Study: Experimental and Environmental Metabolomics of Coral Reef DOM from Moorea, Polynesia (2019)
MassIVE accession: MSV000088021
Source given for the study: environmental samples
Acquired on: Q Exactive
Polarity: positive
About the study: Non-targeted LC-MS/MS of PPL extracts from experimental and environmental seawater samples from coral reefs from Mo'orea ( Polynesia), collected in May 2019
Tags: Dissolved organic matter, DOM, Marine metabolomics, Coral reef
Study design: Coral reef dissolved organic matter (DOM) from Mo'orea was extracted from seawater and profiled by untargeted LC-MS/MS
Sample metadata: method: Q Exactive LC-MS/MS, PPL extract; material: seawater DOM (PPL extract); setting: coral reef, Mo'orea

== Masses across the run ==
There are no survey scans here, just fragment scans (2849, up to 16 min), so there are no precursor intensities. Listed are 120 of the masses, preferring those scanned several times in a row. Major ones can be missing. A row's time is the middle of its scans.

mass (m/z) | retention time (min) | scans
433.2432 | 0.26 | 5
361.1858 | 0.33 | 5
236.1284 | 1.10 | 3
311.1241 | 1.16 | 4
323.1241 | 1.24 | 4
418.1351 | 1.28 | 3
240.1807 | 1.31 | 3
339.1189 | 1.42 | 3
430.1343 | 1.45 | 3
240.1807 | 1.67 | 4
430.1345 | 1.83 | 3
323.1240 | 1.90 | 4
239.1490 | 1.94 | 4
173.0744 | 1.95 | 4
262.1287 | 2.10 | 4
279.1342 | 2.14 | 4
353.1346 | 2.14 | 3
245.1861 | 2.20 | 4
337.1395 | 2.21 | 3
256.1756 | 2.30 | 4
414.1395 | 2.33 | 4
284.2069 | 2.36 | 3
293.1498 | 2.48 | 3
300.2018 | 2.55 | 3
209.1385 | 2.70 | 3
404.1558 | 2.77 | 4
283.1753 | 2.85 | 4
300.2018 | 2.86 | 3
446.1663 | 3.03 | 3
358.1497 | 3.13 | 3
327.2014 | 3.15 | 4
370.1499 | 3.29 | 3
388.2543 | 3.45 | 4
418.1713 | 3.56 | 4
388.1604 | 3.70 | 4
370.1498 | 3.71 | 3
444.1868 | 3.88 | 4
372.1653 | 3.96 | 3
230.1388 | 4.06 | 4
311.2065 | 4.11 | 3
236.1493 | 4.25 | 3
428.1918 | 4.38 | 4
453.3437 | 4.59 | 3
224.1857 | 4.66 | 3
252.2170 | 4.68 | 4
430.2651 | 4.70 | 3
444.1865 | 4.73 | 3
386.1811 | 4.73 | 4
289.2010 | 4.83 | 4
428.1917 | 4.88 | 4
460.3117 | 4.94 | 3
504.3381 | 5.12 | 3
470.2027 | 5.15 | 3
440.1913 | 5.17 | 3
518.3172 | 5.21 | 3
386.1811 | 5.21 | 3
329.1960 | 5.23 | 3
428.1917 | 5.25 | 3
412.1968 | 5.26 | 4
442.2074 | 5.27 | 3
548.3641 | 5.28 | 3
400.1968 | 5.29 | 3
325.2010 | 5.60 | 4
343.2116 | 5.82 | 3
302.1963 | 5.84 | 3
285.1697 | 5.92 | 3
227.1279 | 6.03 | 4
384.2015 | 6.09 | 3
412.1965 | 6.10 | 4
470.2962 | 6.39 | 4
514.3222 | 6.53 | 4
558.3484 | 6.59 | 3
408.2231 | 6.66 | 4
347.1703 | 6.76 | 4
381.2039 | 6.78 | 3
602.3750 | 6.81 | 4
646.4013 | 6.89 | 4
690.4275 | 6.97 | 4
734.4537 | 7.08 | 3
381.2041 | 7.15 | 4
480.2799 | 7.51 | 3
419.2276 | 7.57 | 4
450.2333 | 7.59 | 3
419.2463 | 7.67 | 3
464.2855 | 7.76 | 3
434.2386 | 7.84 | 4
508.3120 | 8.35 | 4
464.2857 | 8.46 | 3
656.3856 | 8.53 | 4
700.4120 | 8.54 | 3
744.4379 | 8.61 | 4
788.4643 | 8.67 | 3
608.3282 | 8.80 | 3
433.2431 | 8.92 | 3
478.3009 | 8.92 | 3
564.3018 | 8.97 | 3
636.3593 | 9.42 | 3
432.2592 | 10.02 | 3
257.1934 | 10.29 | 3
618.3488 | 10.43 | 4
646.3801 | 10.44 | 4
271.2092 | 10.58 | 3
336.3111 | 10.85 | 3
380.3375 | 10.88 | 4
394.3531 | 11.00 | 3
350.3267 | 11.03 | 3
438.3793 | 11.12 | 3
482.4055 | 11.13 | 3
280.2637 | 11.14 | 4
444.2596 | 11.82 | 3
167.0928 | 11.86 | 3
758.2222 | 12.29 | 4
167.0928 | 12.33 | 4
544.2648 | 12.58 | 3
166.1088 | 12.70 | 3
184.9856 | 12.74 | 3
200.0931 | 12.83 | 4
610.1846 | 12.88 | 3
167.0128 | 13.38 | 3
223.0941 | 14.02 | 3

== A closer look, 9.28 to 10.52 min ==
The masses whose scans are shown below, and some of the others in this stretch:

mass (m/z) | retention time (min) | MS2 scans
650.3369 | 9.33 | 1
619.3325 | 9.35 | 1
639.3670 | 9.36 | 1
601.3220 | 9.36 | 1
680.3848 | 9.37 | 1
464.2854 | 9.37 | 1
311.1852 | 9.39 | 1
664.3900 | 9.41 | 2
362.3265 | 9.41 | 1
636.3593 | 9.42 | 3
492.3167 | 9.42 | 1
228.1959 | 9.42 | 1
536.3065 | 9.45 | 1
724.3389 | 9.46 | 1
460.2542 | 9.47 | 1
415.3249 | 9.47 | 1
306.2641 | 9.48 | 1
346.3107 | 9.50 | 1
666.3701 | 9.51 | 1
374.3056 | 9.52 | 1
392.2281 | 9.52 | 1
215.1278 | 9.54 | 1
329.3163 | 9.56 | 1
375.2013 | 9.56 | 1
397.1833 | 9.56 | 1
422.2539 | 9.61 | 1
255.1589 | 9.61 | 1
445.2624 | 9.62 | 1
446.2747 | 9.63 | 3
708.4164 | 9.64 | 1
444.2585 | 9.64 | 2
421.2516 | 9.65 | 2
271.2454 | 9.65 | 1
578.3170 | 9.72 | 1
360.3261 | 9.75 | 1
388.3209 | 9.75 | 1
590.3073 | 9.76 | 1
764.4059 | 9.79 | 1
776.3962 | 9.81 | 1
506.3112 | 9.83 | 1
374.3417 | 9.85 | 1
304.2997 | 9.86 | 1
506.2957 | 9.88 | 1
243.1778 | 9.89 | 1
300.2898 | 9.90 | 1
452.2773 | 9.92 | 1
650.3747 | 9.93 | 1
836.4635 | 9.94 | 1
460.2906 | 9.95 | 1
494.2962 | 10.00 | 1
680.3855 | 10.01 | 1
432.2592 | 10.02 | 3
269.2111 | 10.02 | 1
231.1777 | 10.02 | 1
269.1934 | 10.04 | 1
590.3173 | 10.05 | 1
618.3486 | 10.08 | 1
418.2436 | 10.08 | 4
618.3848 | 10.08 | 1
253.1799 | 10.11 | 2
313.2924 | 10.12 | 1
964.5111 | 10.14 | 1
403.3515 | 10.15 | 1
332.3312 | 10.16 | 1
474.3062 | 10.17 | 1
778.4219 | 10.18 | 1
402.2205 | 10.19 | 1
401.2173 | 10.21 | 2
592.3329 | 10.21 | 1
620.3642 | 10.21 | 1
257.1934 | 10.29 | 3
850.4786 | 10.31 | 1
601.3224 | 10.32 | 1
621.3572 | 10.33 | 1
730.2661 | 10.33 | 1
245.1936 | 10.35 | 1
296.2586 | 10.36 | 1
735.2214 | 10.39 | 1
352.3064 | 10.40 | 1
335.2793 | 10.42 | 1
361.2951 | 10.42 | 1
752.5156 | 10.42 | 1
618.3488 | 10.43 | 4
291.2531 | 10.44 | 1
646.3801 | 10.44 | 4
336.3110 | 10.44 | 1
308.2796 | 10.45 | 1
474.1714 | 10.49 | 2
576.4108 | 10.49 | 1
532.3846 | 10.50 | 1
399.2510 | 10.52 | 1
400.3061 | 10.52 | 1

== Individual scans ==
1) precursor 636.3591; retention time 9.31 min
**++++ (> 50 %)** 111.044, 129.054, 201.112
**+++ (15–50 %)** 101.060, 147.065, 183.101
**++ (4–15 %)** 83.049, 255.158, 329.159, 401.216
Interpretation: Ion C30H54NO13+, likely [M+NH4]+ of C30H50O13; structure open. Confidence 0.95.
Chance of each structure for C30H50O13 [M+NH4]+:
- O=C(O)CCCCC(=O)OCCCCOC(=O)CCCCC(=O)OCCCCOC(=O)CCCCC(=O)OCCCCO (in silico), p=19%
- other, p=81%
Peaks:
- 401.216 C20H33O8+
- 255.158 C14H23O4+
- 201.112 C10H17O4+
- 183.101 C10H15O3+
- 147.065 C6H11O4+
- 129.054 C6H9O3+
- 111.044 C6H7O2+
- 101.060 C5H9O2+
- 83.049 C5H7O+

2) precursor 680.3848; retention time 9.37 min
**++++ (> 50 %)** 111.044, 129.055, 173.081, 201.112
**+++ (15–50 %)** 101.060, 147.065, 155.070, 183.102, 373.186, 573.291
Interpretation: Ion C32H58NO14+, likely [M+NH4]+ of C32H54O14; structure open. Confidence 0.96.
Peaks:
- 373.186 C18H29O8+
- 201.112 C10H17O4+
- 183.102 C10H15O3+
- 173.081 C8H13O4+
- 155.070 C8H11O3+
- 147.065 C6H11O4+
- 129.055 C6H9O3+
- 111.044 C6H7O2+
- 101.060 C5H9O2+

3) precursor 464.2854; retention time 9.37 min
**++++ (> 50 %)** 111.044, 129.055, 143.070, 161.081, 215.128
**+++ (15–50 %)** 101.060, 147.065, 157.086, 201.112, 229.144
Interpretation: Ion C22H42NO9+, likely [M+NH4]+ of C22H38O9; structure open. Confidence 0.98.
Peaks:
- 229.144 C12H21O4+
- 215.128 C11H19O4+
- 201.112 C10H17O4+
- 161.081 C7H13O4+
- 157.086 C8H13O3+
- 147.065 C6H11O4+
- 143.070 C7H11O3+
- 129.055 C6H9O3+
- 111.044 C6H7O2+
- 101.060 C5H9O2+

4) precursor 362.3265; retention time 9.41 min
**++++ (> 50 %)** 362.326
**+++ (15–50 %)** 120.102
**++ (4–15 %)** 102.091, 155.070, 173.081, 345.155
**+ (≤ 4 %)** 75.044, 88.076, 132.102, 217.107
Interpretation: Ion C20H44NO4+, likely [M]+ of C20H44NO4; structure open. Confidence 0.94. Likely class: Organonitrogen compounds.
Chance of each structure for C20H44NO4 [M]+:
- CCCCCCCCCCCCOCC(O)C[N+](C)(CCO)CCO, p=18%
- other, p=82%
Peaks:
- 362.326 C20H44NO4+ (precursor)
- 132.102 C6H14NO2+
- 120.102 C5H14NO2+
- 102.091 C5H12NO+
- 88.076 C4H10NO+
- 75.044 C3H7O2+

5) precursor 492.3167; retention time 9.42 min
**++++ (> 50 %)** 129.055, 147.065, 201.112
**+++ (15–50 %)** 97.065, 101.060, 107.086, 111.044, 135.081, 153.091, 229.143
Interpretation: Ion C24H46NO9+, likely [M+NH4]+ of C24H42O9; structure open. Confidence 0.93.
Peaks:
- 229.143 C12H21O4+
- 201.112 C10H17O4+
- 153.091 C9H13O2+
- 147.065 C6H11O4+
- 135.081 C9H11O+
- 129.055 C6H9O3+
- 111.044 C6H7O2+
- 107.086 C8H11+
- 101.060 C5H9O2+
- 97.065 C6H9O+

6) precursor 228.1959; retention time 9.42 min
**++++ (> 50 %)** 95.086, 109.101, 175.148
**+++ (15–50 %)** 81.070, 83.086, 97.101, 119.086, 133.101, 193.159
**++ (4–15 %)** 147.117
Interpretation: The ion is C13H26NO2+. Confidence 1.00.
Peaks:
- 193.159 C13H21O+ (loss of H2O + NH3)
- 175.148 C13H19+ (loss of 2 H2O + NH3)
- 147.117 C11H15+
- 133.101 C10H13+
- 119.086 C9H11+
- 109.101 C8H13+
- 97.101 C7H13+
- 95.086 C7H11+
- 83.086 C6H11+
- 81.070 C6H9+

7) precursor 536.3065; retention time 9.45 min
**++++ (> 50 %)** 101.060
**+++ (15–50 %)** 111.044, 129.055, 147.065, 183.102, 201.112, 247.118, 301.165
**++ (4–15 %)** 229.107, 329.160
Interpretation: Ion C25H46NO11+, likely [M+NH4]+ of C25H42O11; structure open. Confidence 0.91.
Peaks:
- 329.160 C16H25O7+
- 301.165 C15H25O6+
- 247.118 C11H19O6+
- 229.107 C11H17O5+
- 201.112 C10H17O4+
- 183.102 C10H15O3+
- 147.065 C6H11O4+
- 129.055 C6H9O3+
- 111.044 C6H7O2+
- 101.060 C5H9O2+

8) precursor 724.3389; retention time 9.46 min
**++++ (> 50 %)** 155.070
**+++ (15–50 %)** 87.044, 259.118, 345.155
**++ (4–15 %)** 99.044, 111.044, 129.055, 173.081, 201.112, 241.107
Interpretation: Ion C32H54NO17+, likely [M+NH4]+ of C32H50O17; structure open. Confidence 0.97. Likely class: Carboxylic acids and derivatives.
Chance of each structure for C32H50O17 [M+NH4]+:
- CC(O)CC(=O)OC(C)CC(=O)OC(C)CC(=O)OC(C)CC(=O)OC(C)CC(=O)OC(C)CC(=O)OC(C)CC(=O)OC(C)CC(=O)O (in silico), p=24%
- other, p=76%
Peaks:
- 345.155 C16H25O8+
- 259.118 C12H19O6+
- 241.107 C12H17O5+
- 201.112 C10H17O4+
- 173.081 C8H13O4+
- 155.070 C8H11O3+
- 129.055 C6H9O3+
- 111.044 C6H7O2+
- 99.044 C5H7O2+
- 87.044 C4H7O2+

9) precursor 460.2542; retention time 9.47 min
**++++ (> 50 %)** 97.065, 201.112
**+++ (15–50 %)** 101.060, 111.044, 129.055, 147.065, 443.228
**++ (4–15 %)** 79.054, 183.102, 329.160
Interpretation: Ion C22H38NO9+, likely [M+NH4]+ of C22H34O9; structure open. Confidence 0.99.
Peaks:
- 443.228 C22H35O9+ (loss of NH3)
- 329.160 C16H25O7+
- 201.112 C10H17O4+
- 183.102 C10H15O3+
- 147.065 C6H11O4+
- 129.055 C6H9O3+
- 111.044 C6H7O2+
- 101.060 C5H9O2+
- 97.065 C6H9O+
- 79.054 C6H7+

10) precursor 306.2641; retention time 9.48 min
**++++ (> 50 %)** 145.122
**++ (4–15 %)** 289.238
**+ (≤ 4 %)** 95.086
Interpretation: Ion formula probably C16H36NO4+. Confidence 0.78.
Peaks:
- 289.238 C16H33O4+ (loss of NH3)
- 145.122 C8H17O2+

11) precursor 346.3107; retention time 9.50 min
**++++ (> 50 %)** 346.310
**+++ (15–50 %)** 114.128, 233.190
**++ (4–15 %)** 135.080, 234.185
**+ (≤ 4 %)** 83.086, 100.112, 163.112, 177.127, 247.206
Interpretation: Ion C23H40NO+, likely [M+H]+ of C23H39NO; structure open. Confidence 0.74.
Peaks:
- 346.310 C23H40NO+ (precursor)
- 247.206 C17H27O+ (loss of C6H13N)
- 234.185 C15H24NO+
- 233.190 C16H25O+
- 163.112 C11H15O+
- 135.080 C9H11O+
- 114.128 C7H16N+
- 100.112 C6H14N+

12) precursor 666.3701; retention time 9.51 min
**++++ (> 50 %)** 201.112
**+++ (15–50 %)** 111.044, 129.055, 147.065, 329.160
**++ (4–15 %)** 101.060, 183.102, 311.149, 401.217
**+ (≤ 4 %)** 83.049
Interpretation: Ion C31H56NO14+, likely [M+NH4]+ of C31H52O14; structure open. Confidence 0.96. Likely class: Carboxylic acids and derivatives.
Peaks:
- 401.217 C20H33O8+
- 329.160 C16H25O7+
- 311.149 C16H23O6+
- 201.112 C10H17O4+
- 183.102 C10H15O3+
- 147.065 C6H11O4+
- 129.055 C6H9O3+
- 111.044 C6H7O2+
- 101.060 C5H9O2+

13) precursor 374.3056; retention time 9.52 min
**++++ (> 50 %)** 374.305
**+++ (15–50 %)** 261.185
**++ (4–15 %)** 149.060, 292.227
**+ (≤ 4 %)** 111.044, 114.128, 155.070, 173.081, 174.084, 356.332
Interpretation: The ion is C24H40NO2+. Confidence 0.99.
Peaks:
- 374.305 C24H40NO2+ (precursor)
- 292.227 C18H30NO2+ (loss of C6H10)
- 261.185 C17H25O2+
- 149.060 C9H9O2+
- 114.128 C7H16N+
- 111.044 C6H7O2+

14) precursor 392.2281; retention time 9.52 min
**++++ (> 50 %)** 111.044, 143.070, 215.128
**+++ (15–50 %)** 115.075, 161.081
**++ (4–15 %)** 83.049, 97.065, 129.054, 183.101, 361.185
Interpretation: Ion C18H34NO8+, likely [M+NH4]+ of C18H30O8; structure open. Confidence 1.00.
Chance of each structure for C18H30O8 [M+NH4]+:
- COC(=O)CCCCC(=O)OCCCCOC(=O)CCCCC(=O)OC, p=27%
- other, p=73%
Peaks:
- 361.185 C17H29O8+ (loss of CH5N)
- 215.128 C11H19O4+
- 183.101 C10H15O3+
- 161.081 C7H13O4+
- 143.070 C7H11O3+
- 129.054 C6H9O3+
- 115.075 C6H11O2+
- 111.044 C6H7O2+
- 97.065 C6H9O+
- 83.049 C5H7O+

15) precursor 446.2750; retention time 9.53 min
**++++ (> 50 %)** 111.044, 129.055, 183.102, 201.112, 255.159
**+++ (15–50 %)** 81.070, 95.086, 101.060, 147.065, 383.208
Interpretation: Ion C22H40NO8+, likely [M+NH4]+ of C22H36O8; structure open. Confidence 0.96.
Peaks:
- 383.208 C20H31O7+
- 255.159 C14H23O4+
- 201.112 C10H17O4+
- 183.102 C10H15O3+
- 147.065 C6H11O4+
- 129.055 C6H9O3+
- 111.044 C6H7O2+
- 101.060 C5H9O2+
- 95.086 C7H11+
- 81.070 C6H9+

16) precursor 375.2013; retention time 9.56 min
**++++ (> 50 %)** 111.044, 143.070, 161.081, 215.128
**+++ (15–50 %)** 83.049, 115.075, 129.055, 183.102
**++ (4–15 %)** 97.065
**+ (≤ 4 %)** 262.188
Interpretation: Appears at about the same time as scan 14, and together they fit one molecule, C18H30O8, as [M+NH4]+ there and [M+H]+ here. So this ion is probably C18H31O8+.
Peaks:
- 215.128 C11H19O4+
- 183.102 C10H15O3+
- 161.081 C7H13O4+
- 143.070 C7H11O3+
- 129.055 C6H9O3+
- 115.075 C6H11O2+
- 111.044 C6H7O2+
- 97.065 C6H9O+
- 83.049 C5H7O+

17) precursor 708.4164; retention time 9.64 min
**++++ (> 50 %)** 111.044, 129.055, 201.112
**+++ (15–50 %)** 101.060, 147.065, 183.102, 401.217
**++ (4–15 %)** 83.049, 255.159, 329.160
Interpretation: Ion C34H62NO14+, likely [M+NH4]+ of C34H58O14; structure open. Confidence 0.91.
Chance of each structure for C34H58O14 [M+NH4]+:
- O=C(CCCCC(=O)OCCCCOC(=O)CCCCC(=O)OCCCCOC(=O)CCCCC(=O)OCCCCO)OCCCCO (in silico), p=14%
- other, p=86%
Peaks:
- 401.217 C20H33O8+
- 329.160 C16H25O7+
- 255.159 C14H23O4+
- 201.112 C10H17O4+
- 183.102 C10H15O3+
- 147.065 C6H11O4+
- 129.055 C6H9O3+
- 111.044 C6H7O2+
- 101.060 C5H9O2+
- 83.049 C5H7O+

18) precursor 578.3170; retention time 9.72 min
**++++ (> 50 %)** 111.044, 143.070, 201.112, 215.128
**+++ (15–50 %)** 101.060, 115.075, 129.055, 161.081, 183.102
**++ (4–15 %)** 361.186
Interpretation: Ion C27H48NO12+, likely [M+NH4]+ of C27H44O12; structure open. Confidence 0.97.
Chance of each structure for C27H44O12 [M+NH4]+:
- COC(=O)CCCCC(=O)OCCCCOC(=O)CCCCC(=O)OCCCCOC(=O)CCCCC(=O)O (in silico), p=15%
- other, p=85%
Peaks:
- 361.186 C17H29O8+
- 215.128 C11H19O4+
- 201.112 C10H17O4+
- 183.102 C10H15O3+
- 161.081 C7H13O4+
- 143.070 C7H11O3+
- 129.055 C6H9O3+
- 115.075 C6H11O2+
- 111.044 C6H7O2+
- 101.060 C5H9O2+

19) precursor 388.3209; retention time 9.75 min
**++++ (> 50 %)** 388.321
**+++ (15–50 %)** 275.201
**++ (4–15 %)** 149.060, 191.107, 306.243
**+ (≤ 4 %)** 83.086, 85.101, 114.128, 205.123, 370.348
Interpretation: The ion is C25H42NO2+. Confidence 0.99.
Peaks:
- 388.321 C25H42NO2+ (precursor)
- 306.243 C19H32NO2+ (loss of C6H10)
- 275.201 C18H27O2+
- 191.107 C12H15O2+
- 149.060 C9H9O2+
- 114.128 C7H16N+
- 85.101 C6H13+

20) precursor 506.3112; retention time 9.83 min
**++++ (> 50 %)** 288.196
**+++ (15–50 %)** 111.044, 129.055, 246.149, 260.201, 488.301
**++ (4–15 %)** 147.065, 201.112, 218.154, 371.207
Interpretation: Ion C28H44NO7+, likely [M+H]+ of C28H43NO7; structure open. Confidence 0.99.
Peaks:
- 488.301 C28H42NO6+ (loss of H2O)
- 371.207 C19H31O7+
- 288.196 C18H26NO2+
- 260.201 C17H26NO+
- 246.149 C15H20NO2+
- 218.154 C14H20NO+
- 201.112 C10H17O4+
- 147.065 C6H11O4+
- 129.055 C6H9O3+
- 111.044 C6H7O2+

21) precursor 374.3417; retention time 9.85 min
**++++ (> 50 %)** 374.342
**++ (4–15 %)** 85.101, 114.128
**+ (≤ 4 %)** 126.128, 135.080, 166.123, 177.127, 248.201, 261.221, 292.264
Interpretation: Ion C25H44NO+, likely [M+H]+ of C25H43NO; structure open. Confidence 0.94. Likely class: Benzene and substituted derivatives.
Peaks:
- 374.342 C25H44NO+ (precursor)
- 292.264 C19H34NO+ (loss of C6H10)
- 261.221 C18H29O+
- 248.201 C16H26NO+
- 177.127 C12H17O+
- 166.123 C10H16NO+
- 135.080 C9H11O+
- 126.128 C8H16N+
- 114.128 C7H16N+
- 85.101 C6H13+

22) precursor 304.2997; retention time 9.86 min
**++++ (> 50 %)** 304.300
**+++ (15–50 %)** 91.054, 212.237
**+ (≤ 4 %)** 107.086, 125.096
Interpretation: The ion is C21H38N+. Confidence 1.00. Likely class: Benzene and substituted derivatives.
Peaks:
- 304.300 C21H38N+ (precursor)
- 212.237 C14H30N+ (loss of C7H8)
- 107.086 C8H11+
- 91.054 C7H7+

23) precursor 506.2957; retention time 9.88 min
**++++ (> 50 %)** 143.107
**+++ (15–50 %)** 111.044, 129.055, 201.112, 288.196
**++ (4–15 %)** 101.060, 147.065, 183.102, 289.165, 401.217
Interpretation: Ion C24H44NO10+, likely [M+NH4]+ of C24H40O10; structure open. Confidence 0.98. Likely class: Carboxylic acids and derivatives.
Peaks:
- 401.217 C20H33O8+
- 289.165 C14H25O6+
- 201.112 C10H17O4+
- 183.102 C10H15O3+
- 147.065 C6H11O4+
- 143.107 C8H15O2+
- 129.055 C6H9O3+
- 111.044 C6H7O2+
- 101.060 C5H9O2+

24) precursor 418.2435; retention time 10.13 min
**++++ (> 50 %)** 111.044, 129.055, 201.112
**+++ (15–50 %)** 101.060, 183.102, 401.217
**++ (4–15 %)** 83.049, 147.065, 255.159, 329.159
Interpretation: Formula C20H32O8, ion [M+NH4]+. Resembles (AA-BD)2 cylic (O=C1CCCCC(=O)OCCCCOC(=O)CCCCC(=O)OCCCCO1) but not peak for peak; possibly an isomer.
Peaks:
- 401.217 C20H33O8+ (loss of NH3)
- 255.159 C14H23O4+
- 201.112 C10H17O4+
- 183.102 C10H15O3+
- 147.065 C6H11O4+
- 129.055 C6H9O3+
- 111.044 C6H7O2+
- 101.060 C5H9O2+
- 83.049 C5H7O+

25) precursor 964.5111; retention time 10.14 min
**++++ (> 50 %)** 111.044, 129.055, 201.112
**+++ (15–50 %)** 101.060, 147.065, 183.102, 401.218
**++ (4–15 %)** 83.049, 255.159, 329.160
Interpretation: Ion C46H78NO20+, likely [M+NH4]+ of C46H74O20; structure open. Confidence 0.88. Likely class: Carboxylic acids and derivatives.
Chance of each structure for C46H74O20 [M+NH4]+:
- O=C(O)CCCCC(=O)OCCCCOC(=O)CCCCC(=O)OCCCCOC(=O)CCCCC(=O)OCCCCOC(=O)CCCCC(=O)OCCCCOC(=O)CCCCC(=O)O (in silico), p=15%
- CCC(COC(=O)CCCCC(=O)O)OC(=O)CCCCC(=O)OCC(CC)OC(=O)CCCCC(=O)OC(CC)COC(=O)CCCCC(=O)OC(CC)COC(=O)CCCCC(=O)O (in silico), p=3%
- other, p=82%
Peaks:
- 401.218 C20H33O8+
- 329.160 C16H25O7+
- 255.159 C14H23O4+
- 201.112 C10H17O4+
- 183.102 C10H15O3+
- 147.065 C6H11O4+
- 129.055 C6H9O3+
- 111.044 C6H7O2+
- 101.060 C5H9O2+
- 83.049 C5H7O+

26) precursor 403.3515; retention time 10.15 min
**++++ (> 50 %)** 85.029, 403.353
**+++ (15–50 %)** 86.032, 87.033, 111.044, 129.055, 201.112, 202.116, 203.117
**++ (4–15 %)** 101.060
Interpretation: Low-mass fragments fit 129.055 C6H9O3+, 111.044 C6H7O2+, 101.060 C5H9O2+, 85.029 C4H5O2+.

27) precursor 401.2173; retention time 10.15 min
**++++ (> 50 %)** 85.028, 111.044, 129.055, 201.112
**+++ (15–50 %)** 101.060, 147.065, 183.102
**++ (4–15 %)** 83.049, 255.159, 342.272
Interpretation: Ion formula probably C20H33O8+. Confidence 0.72.
Peaks:
- 255.159 C14H23O4+
- 201.112 C10H17O4+
- 183.102 C10H15O3+
- 147.065 C6H11O4+
- 129.055 C6H9O3+
- 111.044 C6H7O2+
- 101.060 C5H9O2+
- 85.028 C4H5O2+
- 83.049 C5H7O+

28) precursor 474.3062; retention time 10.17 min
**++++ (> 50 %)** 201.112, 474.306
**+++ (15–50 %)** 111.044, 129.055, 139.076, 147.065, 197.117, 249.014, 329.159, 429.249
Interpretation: Ion formula probably C24H44NO8+. Another ion of the same compound would help confirm this. Confidence 0.75.
Peaks:
- 474.306 C24H44NO8+ (precursor)
- 429.249 C22H37O8+ (loss of C2H7N)
- 329.159 C16H25O7+
- 201.112 C10H17O4+
- 197.117 C11H17O3+
- 147.065 C6H11O4+
- 139.076 C8H11O2+
- 129.055 C6H9O3+
- 111.044 C6H7O2+

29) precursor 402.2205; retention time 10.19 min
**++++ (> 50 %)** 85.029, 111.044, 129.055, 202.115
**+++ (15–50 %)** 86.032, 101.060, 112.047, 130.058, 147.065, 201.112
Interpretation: Likely (AA-BD)2 cylic, O=C1CCCCC(=O)OCCCCOC(=O)CCCCC(=O)OCCCCO1 (C20H32O8, [M+H]+). Confidence 0.72. Likely class: Carboxylic acids and derivatives. What was isolated is the M+1 isotope of that ion.

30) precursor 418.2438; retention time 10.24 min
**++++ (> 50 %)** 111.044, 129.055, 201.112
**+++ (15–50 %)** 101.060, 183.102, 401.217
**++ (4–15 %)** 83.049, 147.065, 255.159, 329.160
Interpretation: Tentative: (AA-BD)2 cylic (C20H32O8, [M+NH4]+), O=C1CCCCC(=O)OCCCCOC(=O)CCCCC(=O)OCCCCO1, or a close isomer.
Peaks:
- 401.217 C20H33O8+ (loss of NH3)
- 255.159 C14H23O4+
- 201.112 C10H17O4+
- 183.102 C10H15O3+
- 147.065 C6H11O4+
- 129.055 C6H9O3+
- 111.044 C6H7O2+
- 101.060 C5H9O2+
- 83.049 C5H7O+

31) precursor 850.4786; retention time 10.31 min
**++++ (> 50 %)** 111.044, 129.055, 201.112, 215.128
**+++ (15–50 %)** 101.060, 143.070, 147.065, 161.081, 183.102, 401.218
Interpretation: Ion C41H72NO17+, likely [M+NH4]+ of C41H68O17; structure open. Confidence 0.71.
Peaks:
- 401.218 C20H33O8+
- 215.128 C11H19O4+
- 201.112 C10H17O4+
- 183.102 C10H15O3+
- 161.081 C7H13O4+
- 147.065 C6H11O4+
- 143.070 C7H11O3+
- 129.055 C6H9O3+
- 111.044 C6H7O2+
- 101.060 C5H9O2+

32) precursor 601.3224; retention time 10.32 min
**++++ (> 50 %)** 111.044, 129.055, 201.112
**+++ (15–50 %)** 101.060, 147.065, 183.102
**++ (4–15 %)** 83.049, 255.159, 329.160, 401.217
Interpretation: Likely (AA-BD)3 cyclic, O=C1CCCCC(=O)OCCCCOC(=O)CCCCC(=O)OCCCCOC(=O)CCCCC(=O)OCCCCO1 or a close isomer (C30H48O12, [M+H]+). Confidence 0.77. Likely class: Carboxylic acids and derivatives.
Chance of each structure for C30H48O12 [M+H]+:
- (AA-BD)3 cyclic, O=C1CCCCC(=O)OCCCCOC(=O)CCCCC(=O)OCCCCOC(=O)CCCCC(=O)OCCCCO1, p=40%
- other, p=60%
Peaks:
- 401.217 C20H33O8+
- 329.160 C16H25O7+
- 255.159 C14H23O4+
- 201.112 C10H17O4+
- 183.102 C10H15O3+
- 147.065 C6H11O4+
- 129.055 C6H9O3+
- 111.044 C6H7O2+
- 101.060 C5H9O2+
- 83.049 C5H7O+

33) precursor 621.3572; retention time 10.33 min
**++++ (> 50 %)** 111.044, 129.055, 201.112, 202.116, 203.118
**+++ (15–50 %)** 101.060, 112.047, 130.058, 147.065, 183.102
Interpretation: Low-mass fragments fit 147.065 C6H11O4+, 129.055 C6H9O3+, 111.044 C6H7O2+, 101.060 C5H9O2+.

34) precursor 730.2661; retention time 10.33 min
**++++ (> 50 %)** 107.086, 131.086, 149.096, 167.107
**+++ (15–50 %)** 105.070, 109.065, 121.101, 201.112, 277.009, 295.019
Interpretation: Ranked ion formulas (unconfirmed): C27H50NNaO18P+ 0.10. Low-mass fragments fit 167.107 C10H15O2+, 149.096 C10H13O+, 131.086 C10H11+, 121.101 C9H13+, 109.065 C7H9O+, 107.086 C8H11+, 105.070 C8H9+.

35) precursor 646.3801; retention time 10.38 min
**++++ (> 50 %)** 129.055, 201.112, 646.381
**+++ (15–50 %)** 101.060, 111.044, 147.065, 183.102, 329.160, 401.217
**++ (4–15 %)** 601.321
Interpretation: Ion C32H56NO12+, likely [M+NH4]+ of C32H52O12; structure open. Confidence 0.85.
Peaks:
- 646.381 C32H56NO12+ (precursor)
- 601.321 C30H49O12+ (loss of C2H7N)
- 401.217 C20H33O8+
- 329.160 C16H25O7+
- 201.112 C10H17O4+
- 183.102 C10H15O3+
- 147.065 C6H11O4+
- 129.055 C6H9O3+
- 111.044 C6H7O2+
- 101.060 C5H9O2+

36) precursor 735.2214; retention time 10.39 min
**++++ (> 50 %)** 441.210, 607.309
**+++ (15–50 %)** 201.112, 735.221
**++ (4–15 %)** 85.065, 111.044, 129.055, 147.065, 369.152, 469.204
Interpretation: Low-mass fragments fit 147.065 C6H11O4+, 129.055 C6H9O3+, 111.044 C6H7O2+, 85.065 C5H9O+.

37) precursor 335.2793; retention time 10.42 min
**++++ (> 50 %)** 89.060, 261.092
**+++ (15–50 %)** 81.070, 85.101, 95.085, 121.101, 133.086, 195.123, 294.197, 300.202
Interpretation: Ion formula probably C18H39O5+. Confidence 0.54.
Peaks:
- 195.123 C8H19O5+
- 121.101 C9H13+
- 95.085 C7H11+
- 85.101 C6H13+
- 81.070 C6H9+

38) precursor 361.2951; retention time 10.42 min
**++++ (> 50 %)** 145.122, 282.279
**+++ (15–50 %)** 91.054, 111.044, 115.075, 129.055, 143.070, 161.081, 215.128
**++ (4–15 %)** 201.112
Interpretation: Ion formula probably C20H41O5+. Another ion of the same compound would help confirm this. Confidence 0.56.
Peaks:
- 161.081 C7H13O4+
- 145.122 C8H17O2+
- 143.070 C7H11O3+
- 129.055 C6H9O3+
- 115.075 C6H11O2+
- 111.044 C6H7O2+
- 91.054 C7H7+

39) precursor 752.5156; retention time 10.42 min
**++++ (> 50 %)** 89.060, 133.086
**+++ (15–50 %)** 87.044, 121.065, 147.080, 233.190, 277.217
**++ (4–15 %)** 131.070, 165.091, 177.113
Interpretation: [M+NH4]+ of C38H70O13; best candidate, uncertain: CC(C)(C)CC(C)(C)c1ccc(OCCOCCOCCOCCOCCOCCOCCOCCOCCOCCOCCOCCO)cc1. Confidence 0.59. Likely class: Benzene and substituted derivatives.
Chance of each structure for C38H70O13 [M+NH4]+:
- CC(C)(C)CC(C)(C)c1ccc(OCCOCCOCCOCCOCCOCCOCCOCCOCCOCCOCCOCCO)cc1, p=59%
- CCCCCCCCc1ccc(OCCOCCOCCOCCOCCOCCOCCOCCOCCOCCOCCOCCO)cc1, p=8%
- other, p=33%
Peaks:
- 277.217 C18H29O2+
- 233.190 C16H25O+
- 177.113 C8H17O4+
- 165.091 C10H13O2+
- 147.080 C10H11O+
- 133.086 C6H13O3+
- 131.070 C6H11O3+
- 121.065 C8H9O+
- 89.060 C4H9O2+
- 87.044 C4H7O2+

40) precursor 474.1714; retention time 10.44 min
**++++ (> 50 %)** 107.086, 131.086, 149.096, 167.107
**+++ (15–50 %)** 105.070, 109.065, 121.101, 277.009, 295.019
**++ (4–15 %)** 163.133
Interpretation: Low-mass fragments fit 167.107 C10H15O2+, 163.133 C8H19O3+, 149.096 C10H13O+, 131.086 C10H11+, 121.101 C9H13+, 109.065 C7H9O+, 107.086 C8H11+, 105.070 C8H9+.

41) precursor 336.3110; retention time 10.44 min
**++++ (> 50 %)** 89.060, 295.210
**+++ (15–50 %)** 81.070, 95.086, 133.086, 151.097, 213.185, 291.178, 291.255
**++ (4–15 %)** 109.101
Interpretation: The ion is C18H42NO4+. Confidence 0.93.
Peaks:
- 151.097 C6H15O4+
- 109.101 C8H13+
- 95.086 C7H11+
- 81.070 C6H9+

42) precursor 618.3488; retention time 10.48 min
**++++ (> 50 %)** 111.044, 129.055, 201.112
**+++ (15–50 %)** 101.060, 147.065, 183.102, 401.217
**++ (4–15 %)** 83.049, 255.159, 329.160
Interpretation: Likely (AA-BD)3 cyclic, O=C1CCCCC(=O)OCCCCOC(=O)CCCCC(=O)OCCCCOC(=O)CCCCC(=O)OCCCCO1 (C30H48O12, [M+NH4]+). Confidence 0.81. Likely class: Carboxylic acids and derivatives.
Chance of each structure for C30H48O12 [M+NH4]+:
- (AA-BD)3 cyclic, O=C1CCCCC(=O)OCCCCOC(=O)CCCCC(=O)OCCCCOC(=O)CCCCC(=O)OCCCCO1, p=81%
- other, p=19%
Peaks:
- 401.217 C20H33O8+
- 329.160 C16H25O7+
- 255.159 C14H23O4+
- 201.112 C10H17O4+
- 183.102 C10H15O3+
- 147.065 C6H11O4+
- 129.055 C6H9O3+
- 111.044 C6H7O2+
- 101.060 C5H9O2+
- 83.049 C5H7O+

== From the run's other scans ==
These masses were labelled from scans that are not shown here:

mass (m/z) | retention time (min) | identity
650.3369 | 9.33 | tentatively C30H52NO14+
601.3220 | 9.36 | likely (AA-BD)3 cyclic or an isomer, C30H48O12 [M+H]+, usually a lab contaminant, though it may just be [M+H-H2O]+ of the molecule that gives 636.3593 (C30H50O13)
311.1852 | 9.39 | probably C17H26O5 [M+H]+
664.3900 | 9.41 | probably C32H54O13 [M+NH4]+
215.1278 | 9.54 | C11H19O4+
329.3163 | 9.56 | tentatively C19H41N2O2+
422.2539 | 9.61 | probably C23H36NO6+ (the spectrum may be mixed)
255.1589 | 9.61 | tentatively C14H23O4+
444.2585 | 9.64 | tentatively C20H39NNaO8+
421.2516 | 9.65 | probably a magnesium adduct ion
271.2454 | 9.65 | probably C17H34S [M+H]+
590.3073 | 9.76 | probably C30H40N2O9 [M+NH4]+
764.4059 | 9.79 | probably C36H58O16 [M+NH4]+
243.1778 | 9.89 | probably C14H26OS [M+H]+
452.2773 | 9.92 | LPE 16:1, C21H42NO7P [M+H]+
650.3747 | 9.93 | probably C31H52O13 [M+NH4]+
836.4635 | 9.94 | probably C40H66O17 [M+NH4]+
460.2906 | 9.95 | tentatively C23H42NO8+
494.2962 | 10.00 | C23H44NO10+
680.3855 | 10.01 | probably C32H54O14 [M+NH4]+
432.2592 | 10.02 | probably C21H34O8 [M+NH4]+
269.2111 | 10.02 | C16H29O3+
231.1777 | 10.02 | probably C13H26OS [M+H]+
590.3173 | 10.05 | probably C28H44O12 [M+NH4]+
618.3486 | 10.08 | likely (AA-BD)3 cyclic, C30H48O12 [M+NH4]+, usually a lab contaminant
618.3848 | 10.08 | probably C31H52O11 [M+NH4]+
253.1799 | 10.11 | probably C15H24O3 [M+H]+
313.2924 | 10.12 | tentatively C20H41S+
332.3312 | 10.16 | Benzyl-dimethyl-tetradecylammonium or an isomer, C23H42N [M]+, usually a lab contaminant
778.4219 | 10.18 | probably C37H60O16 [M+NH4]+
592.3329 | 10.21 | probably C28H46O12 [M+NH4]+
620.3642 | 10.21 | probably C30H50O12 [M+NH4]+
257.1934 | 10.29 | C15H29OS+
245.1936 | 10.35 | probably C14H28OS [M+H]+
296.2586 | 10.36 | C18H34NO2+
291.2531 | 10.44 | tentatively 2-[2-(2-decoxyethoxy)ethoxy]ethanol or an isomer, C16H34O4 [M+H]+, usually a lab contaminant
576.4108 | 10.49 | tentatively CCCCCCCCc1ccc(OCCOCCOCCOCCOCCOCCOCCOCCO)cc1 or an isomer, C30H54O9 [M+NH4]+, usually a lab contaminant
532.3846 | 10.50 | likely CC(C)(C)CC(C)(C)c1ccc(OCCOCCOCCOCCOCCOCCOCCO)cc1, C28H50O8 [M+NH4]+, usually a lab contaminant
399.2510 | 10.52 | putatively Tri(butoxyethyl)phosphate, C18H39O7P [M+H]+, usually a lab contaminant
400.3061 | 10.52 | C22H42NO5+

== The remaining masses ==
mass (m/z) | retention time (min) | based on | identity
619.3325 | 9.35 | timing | probably [M+H]+ of the molecule that gives 636.3593 (C30H50O13)
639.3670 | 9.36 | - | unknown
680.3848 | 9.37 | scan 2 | probably C32H54O14 [M+NH4]+
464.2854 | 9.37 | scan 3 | probably C22H38O9 [M+NH4]+
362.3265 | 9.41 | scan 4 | probably C20H44NO4 [M]+
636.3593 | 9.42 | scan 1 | probably C30H50O13 [M+NH4]+
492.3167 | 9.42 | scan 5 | probably C24H42O9 [M+NH4]+
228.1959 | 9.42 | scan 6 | C13H26NO2+
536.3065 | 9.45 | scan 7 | probably C25H42O11 [M+NH4]+
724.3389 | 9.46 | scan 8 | probably C32H50O17 [M+NH4]+
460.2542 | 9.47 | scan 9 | probably C22H34O9 [M+NH4]+
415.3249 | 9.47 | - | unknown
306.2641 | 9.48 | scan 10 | tentatively C16H36NO4+
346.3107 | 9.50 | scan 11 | probably C23H39NO [M+H]+
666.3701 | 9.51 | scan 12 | probably C31H52O14 [M+NH4]+
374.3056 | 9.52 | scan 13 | C24H40NO2+
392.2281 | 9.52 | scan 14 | probably C18H30O8 [M+NH4]+
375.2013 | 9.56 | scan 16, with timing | probably [M+H]+ of the molecule that gives 392.2281 (C18H30O8)
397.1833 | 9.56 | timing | probably [M+Na]+ of the molecule that gives 392.2281 (C18H30O8)
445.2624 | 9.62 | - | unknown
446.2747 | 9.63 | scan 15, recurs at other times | probably C22H36O8 [M+NH4]+ (perhaps background, or a peak's tail)
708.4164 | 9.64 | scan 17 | probably C34H58O14 [M+NH4]+
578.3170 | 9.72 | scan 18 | probably C27H44O12 [M+NH4]+
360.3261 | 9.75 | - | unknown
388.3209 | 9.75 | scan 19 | C25H42NO2+
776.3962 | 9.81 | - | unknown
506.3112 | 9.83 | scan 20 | probably C28H43NO7 [M+H]+
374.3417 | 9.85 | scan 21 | probably C25H43NO [M+H]+
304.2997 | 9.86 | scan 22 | C21H38N+
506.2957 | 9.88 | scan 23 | probably C24H40O10 [M+NH4]+
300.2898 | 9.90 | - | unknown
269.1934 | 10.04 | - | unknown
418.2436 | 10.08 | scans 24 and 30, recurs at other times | tentatively (AA-BD)2 cylic or an isomer, C20H32O8 [M+NH4]+, usually a lab contaminant (perhaps background, or a peak's tail)
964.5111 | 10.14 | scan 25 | probably C46H74O20 [M+NH4]+
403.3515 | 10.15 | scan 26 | unknown
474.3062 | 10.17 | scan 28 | tentatively C24H44NO8+
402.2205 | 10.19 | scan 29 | perhaps an isotope peak of C20H33O8+
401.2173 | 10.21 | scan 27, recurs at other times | tentatively C20H33O8+ (perhaps background, or a peak's tail)
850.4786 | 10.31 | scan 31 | probably C41H68O17 [M+NH4]+
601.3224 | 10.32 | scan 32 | likely (AA-BD)3 cyclic or an isomer, C30H48O12 [M+H]+, usually a lab contaminant
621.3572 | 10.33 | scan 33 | unknown
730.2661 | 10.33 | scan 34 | unknown
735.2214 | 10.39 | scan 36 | unknown
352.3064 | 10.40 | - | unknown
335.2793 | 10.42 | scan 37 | tentatively C18H39O5+
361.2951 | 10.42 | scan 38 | tentatively C20H41O5+
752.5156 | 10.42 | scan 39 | tentatively CC(C)(C)CC(C)(C)c1ccc(OCCOCCOCCOCCOCCOCCOCCOCCOCCOCCOCCOCCO)cc1, C38H70O13 [M+NH4]+, usually a lab contaminant
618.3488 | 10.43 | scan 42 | likely (AA-BD)3 cyclic, C30H48O12 [M+NH4]+, usually a lab contaminant
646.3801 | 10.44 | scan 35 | probably C32H52O12 [M+NH4]+
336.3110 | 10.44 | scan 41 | C18H42NO4+, in a PEG-type series, so probably a contaminant
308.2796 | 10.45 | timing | probably [M+NH4]+ of the molecule that gives 291.2531 (tentatively 2-[2-(2-decoxyethoxy)ethoxy]ethanol or an isomer), usually a lab contaminant
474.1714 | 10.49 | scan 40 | unknown

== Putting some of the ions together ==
- At 9.42 min, 2 masses probably come from one molecule, C30H50O13: 636.3593 [M+NH4]+ and 619.3325 [M+H]+.
- At 9.52 min, 3 masses probably come from one molecule, C18H30O8: 392.2281 [M+NH4]+, 375.2013 [M+H]+ and 397.1833 [M+Na]+.
- At 10.44 min, 2 masses probably come from one molecule, tentatively 2-[2-(2-decoxyethoxy)ethoxy]ethanol or an isomer (C16H34O4), usually a lab contaminant: 291.2531 [M+H]+ and 308.2796 [M+NH4]+.